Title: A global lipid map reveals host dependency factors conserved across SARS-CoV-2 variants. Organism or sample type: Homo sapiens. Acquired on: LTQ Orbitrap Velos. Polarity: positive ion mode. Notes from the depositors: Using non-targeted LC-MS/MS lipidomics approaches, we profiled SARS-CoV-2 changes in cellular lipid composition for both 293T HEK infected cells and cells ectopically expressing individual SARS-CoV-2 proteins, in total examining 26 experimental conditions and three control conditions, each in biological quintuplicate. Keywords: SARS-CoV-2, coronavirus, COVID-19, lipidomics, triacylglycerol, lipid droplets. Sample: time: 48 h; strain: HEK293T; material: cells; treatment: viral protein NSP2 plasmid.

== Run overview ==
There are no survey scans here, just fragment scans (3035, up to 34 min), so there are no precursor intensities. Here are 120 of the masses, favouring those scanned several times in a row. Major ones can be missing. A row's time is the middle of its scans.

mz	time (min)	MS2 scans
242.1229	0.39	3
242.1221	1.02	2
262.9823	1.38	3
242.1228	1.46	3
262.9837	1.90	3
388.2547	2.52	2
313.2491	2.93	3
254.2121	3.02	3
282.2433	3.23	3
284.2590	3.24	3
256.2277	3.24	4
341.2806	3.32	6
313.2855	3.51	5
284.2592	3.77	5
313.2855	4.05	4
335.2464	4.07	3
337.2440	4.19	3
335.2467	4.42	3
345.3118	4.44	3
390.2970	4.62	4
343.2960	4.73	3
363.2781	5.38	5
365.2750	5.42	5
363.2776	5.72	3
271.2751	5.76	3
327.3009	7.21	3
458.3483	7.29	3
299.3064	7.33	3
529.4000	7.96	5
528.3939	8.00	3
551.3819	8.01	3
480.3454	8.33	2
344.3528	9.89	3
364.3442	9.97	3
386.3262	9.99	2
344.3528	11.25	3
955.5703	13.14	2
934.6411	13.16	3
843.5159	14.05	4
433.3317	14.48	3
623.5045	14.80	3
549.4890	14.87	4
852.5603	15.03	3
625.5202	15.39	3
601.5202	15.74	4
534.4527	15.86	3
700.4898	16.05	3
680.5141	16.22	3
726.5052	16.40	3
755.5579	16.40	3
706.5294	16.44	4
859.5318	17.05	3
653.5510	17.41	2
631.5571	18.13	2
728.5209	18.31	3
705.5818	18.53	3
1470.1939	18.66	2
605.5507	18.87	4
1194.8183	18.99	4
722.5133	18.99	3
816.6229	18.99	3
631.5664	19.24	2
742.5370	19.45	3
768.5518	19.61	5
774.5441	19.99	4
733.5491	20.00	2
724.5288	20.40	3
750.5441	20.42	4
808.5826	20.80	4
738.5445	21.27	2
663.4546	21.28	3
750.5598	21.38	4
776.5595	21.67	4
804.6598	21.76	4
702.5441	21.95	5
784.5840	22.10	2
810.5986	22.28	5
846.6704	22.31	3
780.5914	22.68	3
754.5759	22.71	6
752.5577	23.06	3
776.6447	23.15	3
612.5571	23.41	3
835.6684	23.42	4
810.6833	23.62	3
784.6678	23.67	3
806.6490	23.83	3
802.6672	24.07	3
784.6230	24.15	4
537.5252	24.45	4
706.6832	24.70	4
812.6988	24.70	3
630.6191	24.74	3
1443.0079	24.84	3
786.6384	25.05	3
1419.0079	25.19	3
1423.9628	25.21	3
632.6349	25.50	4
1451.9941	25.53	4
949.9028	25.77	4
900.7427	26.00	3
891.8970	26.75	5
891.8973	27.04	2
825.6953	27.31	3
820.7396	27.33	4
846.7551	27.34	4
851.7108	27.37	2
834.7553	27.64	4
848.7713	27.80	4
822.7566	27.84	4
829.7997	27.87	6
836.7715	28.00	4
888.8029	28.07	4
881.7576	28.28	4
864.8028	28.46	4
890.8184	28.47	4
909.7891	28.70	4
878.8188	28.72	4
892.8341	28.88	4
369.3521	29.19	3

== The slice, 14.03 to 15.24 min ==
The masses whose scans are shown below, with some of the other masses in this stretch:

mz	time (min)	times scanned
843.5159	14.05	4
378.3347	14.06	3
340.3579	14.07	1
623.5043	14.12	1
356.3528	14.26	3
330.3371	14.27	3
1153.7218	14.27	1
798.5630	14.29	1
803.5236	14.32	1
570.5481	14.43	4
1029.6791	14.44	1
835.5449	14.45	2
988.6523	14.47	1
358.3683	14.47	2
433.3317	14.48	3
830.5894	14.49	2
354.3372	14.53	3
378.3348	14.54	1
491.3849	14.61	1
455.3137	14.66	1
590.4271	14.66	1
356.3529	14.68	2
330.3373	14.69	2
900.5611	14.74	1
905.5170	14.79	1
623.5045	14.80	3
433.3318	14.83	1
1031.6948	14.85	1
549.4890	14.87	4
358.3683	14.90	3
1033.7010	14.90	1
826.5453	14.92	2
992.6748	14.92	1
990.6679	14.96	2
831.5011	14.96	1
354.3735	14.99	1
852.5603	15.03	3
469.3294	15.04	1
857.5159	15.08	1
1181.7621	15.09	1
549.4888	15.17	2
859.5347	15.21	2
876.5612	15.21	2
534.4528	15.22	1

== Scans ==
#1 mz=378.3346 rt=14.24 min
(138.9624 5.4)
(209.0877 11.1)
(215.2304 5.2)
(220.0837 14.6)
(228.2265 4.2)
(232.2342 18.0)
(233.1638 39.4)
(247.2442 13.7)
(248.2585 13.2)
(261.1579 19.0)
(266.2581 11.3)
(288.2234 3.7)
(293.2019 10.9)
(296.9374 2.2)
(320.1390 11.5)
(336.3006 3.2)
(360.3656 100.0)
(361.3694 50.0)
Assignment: Tentative composition C22H45NNaO2+. This ion alone may not settle the call. Some main peaks are unassigned, so the spectrum may be mixed.

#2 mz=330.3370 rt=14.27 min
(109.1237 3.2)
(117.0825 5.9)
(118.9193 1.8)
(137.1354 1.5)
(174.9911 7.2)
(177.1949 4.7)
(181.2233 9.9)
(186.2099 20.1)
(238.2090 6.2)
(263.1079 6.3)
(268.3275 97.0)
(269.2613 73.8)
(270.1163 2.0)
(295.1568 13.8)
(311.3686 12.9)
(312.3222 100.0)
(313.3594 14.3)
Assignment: Tentative composition C20H44NO2+. Some main peaks are unassigned, so the spectrum may be mixed.

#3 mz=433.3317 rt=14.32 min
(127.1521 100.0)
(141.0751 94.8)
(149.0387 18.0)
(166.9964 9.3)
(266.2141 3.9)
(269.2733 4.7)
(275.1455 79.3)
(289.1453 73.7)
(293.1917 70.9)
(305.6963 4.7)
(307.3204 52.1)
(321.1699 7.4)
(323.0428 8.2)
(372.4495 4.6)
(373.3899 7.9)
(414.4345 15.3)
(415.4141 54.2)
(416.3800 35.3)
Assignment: Tentative composition C27H45O4+. A better scan would help confirm this. Some main peaks are unassigned, so the spectrum may be mixed.

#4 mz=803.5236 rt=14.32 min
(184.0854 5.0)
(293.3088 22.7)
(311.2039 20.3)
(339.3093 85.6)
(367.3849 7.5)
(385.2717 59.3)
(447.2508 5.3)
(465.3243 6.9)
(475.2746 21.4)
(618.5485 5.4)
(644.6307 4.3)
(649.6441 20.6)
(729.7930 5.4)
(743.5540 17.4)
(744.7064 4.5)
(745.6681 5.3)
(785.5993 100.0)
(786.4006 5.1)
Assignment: Tentative composition C46H76O9P+. Some main peaks are unassigned, so the spectrum may be mixed.

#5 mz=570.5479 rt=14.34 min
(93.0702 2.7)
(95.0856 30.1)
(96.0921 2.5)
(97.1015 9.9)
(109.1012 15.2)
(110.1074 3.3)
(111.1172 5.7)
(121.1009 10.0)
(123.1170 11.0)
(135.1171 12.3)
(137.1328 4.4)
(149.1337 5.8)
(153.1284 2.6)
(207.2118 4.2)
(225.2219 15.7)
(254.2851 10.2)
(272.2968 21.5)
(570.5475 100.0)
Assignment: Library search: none. No confident formula. Low-mass fragments fit 137.1328 C10H17+, 135.1171 C10H15+, 123.1170 C9H15+, 121.1009 C9H13+, 111.1172 C8H15+, 109.1012 C8H13+, 97.1015 C7H13+, 95.0856 C7H11+, 93.0702 C7H9+.

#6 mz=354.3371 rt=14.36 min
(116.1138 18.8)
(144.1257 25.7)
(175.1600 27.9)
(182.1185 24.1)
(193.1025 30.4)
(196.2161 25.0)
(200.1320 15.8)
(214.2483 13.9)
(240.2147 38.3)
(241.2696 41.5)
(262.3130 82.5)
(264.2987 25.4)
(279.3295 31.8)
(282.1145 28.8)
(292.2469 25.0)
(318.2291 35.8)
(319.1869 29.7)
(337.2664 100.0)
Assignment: Tentative composition C22H44NO2+. Some main peaks are unassigned, so the spectrum may be mixed.

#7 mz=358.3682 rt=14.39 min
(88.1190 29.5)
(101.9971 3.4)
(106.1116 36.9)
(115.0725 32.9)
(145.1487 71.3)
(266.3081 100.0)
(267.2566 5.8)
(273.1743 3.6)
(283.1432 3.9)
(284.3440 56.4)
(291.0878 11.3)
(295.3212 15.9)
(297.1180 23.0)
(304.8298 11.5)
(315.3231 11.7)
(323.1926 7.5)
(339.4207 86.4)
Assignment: Tentative composition C22H48NO2+.

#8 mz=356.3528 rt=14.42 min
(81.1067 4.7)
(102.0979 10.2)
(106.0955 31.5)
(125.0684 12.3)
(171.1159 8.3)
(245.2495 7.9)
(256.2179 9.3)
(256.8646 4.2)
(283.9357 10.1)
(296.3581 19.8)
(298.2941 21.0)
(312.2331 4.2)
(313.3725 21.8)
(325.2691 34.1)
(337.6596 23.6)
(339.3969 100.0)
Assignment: The ion is C22H46NO2+. Some main peaks are unassigned, so the spectrum may be mixed.

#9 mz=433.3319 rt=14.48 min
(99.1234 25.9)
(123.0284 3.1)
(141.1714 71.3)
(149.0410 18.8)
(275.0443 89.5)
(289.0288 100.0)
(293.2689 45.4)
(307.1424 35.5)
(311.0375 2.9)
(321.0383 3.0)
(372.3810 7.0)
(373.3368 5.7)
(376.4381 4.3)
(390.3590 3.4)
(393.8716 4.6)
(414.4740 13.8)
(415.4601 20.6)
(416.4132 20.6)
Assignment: Tentative composition C27H45O4+. A better scan would help confirm this. Some main peaks are unassigned, so the spectrum may be mixed.

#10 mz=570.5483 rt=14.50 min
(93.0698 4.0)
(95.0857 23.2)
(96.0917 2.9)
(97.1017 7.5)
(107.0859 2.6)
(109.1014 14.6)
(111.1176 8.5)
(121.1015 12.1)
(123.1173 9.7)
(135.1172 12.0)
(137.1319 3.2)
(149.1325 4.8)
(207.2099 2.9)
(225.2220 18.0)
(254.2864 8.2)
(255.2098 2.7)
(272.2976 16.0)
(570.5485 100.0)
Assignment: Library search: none. No confident formula. Low-mass fragments fit 149.1325 C11H17+, 135.1172 C10H15+, 123.1173 C9H15+, 121.1015 C9H13+, 109.1014 C8H13+, 107.0859 C8H11+, 97.1017 C7H13+, 95.0857 C7H11+, 93.0698 C7H9+.

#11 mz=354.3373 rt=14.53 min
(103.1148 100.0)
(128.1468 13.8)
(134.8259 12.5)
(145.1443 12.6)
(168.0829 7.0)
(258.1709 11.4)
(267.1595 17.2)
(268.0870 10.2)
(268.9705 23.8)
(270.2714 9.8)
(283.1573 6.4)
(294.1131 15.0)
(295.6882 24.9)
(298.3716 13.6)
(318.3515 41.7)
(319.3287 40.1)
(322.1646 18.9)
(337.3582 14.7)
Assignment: Tentative composition C22H44NO2+. Some main peaks are unassigned, so the spectrum may be mixed.

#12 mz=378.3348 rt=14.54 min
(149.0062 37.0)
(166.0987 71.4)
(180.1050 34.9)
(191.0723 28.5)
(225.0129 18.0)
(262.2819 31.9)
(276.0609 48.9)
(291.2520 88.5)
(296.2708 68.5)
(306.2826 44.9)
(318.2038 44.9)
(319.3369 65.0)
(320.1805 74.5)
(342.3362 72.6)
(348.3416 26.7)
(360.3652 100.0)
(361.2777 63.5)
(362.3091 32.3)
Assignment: The ion is C22H45NNaO2+. This ion alone may not settle the call. Some main peaks are unassigned, so the spectrum may be mixed.

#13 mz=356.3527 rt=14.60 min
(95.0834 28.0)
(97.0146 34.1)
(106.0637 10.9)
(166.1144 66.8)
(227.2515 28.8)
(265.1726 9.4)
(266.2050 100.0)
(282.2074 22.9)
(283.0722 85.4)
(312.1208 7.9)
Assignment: Tentative composition C22H46NO2+. Some main peaks are unassigned, so the spectrum may be mixed.

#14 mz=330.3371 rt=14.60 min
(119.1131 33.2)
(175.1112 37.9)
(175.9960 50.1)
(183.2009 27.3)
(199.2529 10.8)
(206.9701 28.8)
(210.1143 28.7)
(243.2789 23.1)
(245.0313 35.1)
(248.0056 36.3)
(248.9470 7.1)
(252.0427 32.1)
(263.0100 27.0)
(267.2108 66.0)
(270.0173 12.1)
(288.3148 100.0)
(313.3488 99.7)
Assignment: Tentative composition C20H44NO2+. Some main peaks are unassigned, so the spectrum may be mixed.

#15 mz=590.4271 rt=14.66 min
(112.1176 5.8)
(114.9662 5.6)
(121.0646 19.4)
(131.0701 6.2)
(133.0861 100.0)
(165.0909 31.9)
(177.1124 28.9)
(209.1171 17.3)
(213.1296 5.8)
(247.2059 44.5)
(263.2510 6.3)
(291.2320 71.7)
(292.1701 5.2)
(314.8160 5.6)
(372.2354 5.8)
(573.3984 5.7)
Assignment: The ion is C31H60NO9+.
Peak assignments:
121.0646: C8H9O+
131.0701: C6H11O3+
165.0909: C10H13O2+
209.1171: C12H17O3+
247.2059: C17H27O+
291.2320: C19H31O2+
292.1701: C20H22NO+

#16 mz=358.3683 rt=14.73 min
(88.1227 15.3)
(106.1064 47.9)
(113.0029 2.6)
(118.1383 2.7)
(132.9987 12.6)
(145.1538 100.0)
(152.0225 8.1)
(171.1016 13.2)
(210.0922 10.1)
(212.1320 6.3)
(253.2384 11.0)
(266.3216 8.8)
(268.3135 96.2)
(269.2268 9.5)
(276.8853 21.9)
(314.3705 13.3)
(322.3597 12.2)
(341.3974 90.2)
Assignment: The ion is C22H48NO2+.

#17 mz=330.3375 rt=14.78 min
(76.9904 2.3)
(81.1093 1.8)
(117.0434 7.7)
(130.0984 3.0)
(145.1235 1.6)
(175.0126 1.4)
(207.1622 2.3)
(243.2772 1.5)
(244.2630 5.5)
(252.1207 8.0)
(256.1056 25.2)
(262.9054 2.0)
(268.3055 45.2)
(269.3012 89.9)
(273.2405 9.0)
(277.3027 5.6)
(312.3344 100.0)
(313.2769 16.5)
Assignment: Tentative composition C20H44NO2+. A better scan would help confirm this. Some main peaks are unassigned, so the spectrum may be mixed.

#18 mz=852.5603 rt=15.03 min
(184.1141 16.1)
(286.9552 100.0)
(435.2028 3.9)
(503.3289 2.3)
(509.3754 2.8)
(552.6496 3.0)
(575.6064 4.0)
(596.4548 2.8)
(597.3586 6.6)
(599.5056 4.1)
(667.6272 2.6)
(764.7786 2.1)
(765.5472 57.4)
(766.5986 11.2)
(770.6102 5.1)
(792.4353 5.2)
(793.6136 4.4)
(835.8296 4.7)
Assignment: Tentative composition C43H83NO13P+. This ion alone may not settle the call. Some main peaks are unassigned, so the spectrum may be mixed.

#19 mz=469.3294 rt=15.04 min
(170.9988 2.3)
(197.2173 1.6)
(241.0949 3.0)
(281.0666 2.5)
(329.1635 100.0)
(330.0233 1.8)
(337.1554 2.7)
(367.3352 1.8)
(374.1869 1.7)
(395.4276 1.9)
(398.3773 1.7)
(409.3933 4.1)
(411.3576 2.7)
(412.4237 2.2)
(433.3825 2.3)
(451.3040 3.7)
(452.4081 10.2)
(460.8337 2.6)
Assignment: Tentative composition C28H46NaO4+. A better scan would help confirm this. Some main peaks are unassigned, so the spectrum may be mixed.

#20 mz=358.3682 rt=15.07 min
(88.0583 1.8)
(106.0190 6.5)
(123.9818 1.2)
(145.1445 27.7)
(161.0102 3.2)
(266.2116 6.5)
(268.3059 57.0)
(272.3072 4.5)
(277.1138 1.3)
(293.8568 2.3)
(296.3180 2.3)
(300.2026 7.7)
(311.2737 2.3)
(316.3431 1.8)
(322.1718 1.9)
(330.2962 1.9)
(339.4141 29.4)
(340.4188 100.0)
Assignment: The ion is C22H48NO2+. A better scan would help confirm this. Some main peaks are unassigned, so the spectrum may be mixed.

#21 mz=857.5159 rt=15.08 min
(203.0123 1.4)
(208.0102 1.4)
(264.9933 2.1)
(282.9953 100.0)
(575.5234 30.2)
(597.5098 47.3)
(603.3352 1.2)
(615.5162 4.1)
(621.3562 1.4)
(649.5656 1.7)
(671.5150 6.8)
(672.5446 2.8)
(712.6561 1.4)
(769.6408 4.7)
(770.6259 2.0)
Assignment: Tentative composition C43H79NaO13P+. A better scan would help confirm this.

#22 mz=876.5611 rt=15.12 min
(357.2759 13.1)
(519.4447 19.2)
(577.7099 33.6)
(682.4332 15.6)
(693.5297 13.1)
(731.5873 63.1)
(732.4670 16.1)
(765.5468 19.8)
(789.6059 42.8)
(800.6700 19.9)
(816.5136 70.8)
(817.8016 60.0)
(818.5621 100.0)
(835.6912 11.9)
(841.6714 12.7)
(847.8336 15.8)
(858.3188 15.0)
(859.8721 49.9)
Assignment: Tentative composition C45H83NO13P+.

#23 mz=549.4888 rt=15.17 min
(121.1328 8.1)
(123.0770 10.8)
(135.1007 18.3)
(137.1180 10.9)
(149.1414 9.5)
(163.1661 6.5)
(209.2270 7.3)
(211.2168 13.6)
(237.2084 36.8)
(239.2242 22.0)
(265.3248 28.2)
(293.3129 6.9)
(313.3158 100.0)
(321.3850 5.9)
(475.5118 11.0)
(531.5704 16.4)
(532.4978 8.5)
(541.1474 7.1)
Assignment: The ion is C35H65O4+. A better scan would help confirm this. Some main peaks are unassigned, so the spectrum may be mixed.

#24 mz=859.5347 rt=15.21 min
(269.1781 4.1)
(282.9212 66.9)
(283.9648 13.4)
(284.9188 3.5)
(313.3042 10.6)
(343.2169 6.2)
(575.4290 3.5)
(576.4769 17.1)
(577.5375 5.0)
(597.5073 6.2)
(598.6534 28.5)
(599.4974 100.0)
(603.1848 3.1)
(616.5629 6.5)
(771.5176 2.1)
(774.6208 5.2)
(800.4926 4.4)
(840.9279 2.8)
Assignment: C45H80O13P+; most likely C45H79O13P as [M+H]+. No structure assigned.

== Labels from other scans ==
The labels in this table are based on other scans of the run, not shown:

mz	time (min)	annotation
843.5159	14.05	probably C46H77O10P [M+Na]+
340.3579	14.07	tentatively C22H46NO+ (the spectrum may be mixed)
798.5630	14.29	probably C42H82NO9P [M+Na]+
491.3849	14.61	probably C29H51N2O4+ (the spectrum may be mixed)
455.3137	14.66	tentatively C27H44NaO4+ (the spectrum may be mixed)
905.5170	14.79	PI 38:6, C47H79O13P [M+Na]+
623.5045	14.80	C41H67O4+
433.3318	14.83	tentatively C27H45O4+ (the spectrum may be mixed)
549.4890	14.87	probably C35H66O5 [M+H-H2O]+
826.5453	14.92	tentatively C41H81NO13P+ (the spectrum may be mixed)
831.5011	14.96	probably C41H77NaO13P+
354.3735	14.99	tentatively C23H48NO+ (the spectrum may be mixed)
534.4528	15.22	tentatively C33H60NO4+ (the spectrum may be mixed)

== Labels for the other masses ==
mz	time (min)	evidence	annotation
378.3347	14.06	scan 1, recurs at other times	tentatively C22H45NNaO2+ (the spectrum may be mixed) (perhaps background, or a peak's tail)
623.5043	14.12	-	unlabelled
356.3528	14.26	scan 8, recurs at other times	probably C22H46NO2+ (the spectrum may be mixed) (perhaps background, or a peak's tail)
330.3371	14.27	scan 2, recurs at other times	tentatively C20H44NO2+ (the spectrum may be mixed) (perhaps background, or a peak's tail)
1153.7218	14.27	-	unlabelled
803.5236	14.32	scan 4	tentatively C46H76O9P+ (the spectrum may be mixed)
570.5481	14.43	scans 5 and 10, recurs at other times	unlabelled (perhaps background, or a peak's tail)
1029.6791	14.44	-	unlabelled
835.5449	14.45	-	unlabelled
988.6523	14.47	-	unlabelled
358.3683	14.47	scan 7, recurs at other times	tentatively C22H48NO2+ (perhaps background, or a peak's tail)
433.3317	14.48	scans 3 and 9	tentatively C27H45O4+ (the spectrum may be mixed)
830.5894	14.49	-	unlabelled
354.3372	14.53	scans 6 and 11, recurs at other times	tentatively C22H44NO2+ (the spectrum may be mixed) (perhaps background, or a peak's tail)
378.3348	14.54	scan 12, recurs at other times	probably C22H45NNaO2+ (the spectrum may be mixed) (perhaps background, or a peak's tail)
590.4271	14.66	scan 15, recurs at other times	C31H60NO9+ (perhaps background, or a peak's tail)
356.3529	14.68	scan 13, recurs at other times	tentatively C22H46NO2+ (the spectrum may be mixed) (perhaps background, or a peak's tail)
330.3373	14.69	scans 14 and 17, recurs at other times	tentatively C20H44NO2+ (the spectrum may be mixed) (perhaps background, or a peak's tail)
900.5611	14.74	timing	probably [M+NH4]+ of the molecule that gives 905.5170 (PI 38:6)
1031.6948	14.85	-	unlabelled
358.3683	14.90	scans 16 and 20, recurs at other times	probably C22H48NO2+ (perhaps background, or a peak's tail)
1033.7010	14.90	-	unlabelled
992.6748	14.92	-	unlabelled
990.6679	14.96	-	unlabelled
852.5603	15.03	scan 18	tentatively C43H83NO13P+ (the spectrum may be mixed)
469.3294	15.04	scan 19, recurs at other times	tentatively C28H46NaO4+ (the spectrum may be mixed) (perhaps background, or a peak's tail)
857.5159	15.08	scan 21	tentatively C43H79NaO13P+
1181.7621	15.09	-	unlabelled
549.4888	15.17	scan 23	probably C35H65O4+ (the spectrum may be mixed)
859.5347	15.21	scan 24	probably C45H79O13P [M+H]+
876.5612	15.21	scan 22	tentatively C45H83NO13P+

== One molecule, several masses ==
- At 14.79 min, 2 masses probably come from one molecule, PI 38:6 (C47H79O13P): 905.5170 [M+Na]+ and 900.5611 [M+NH4]+.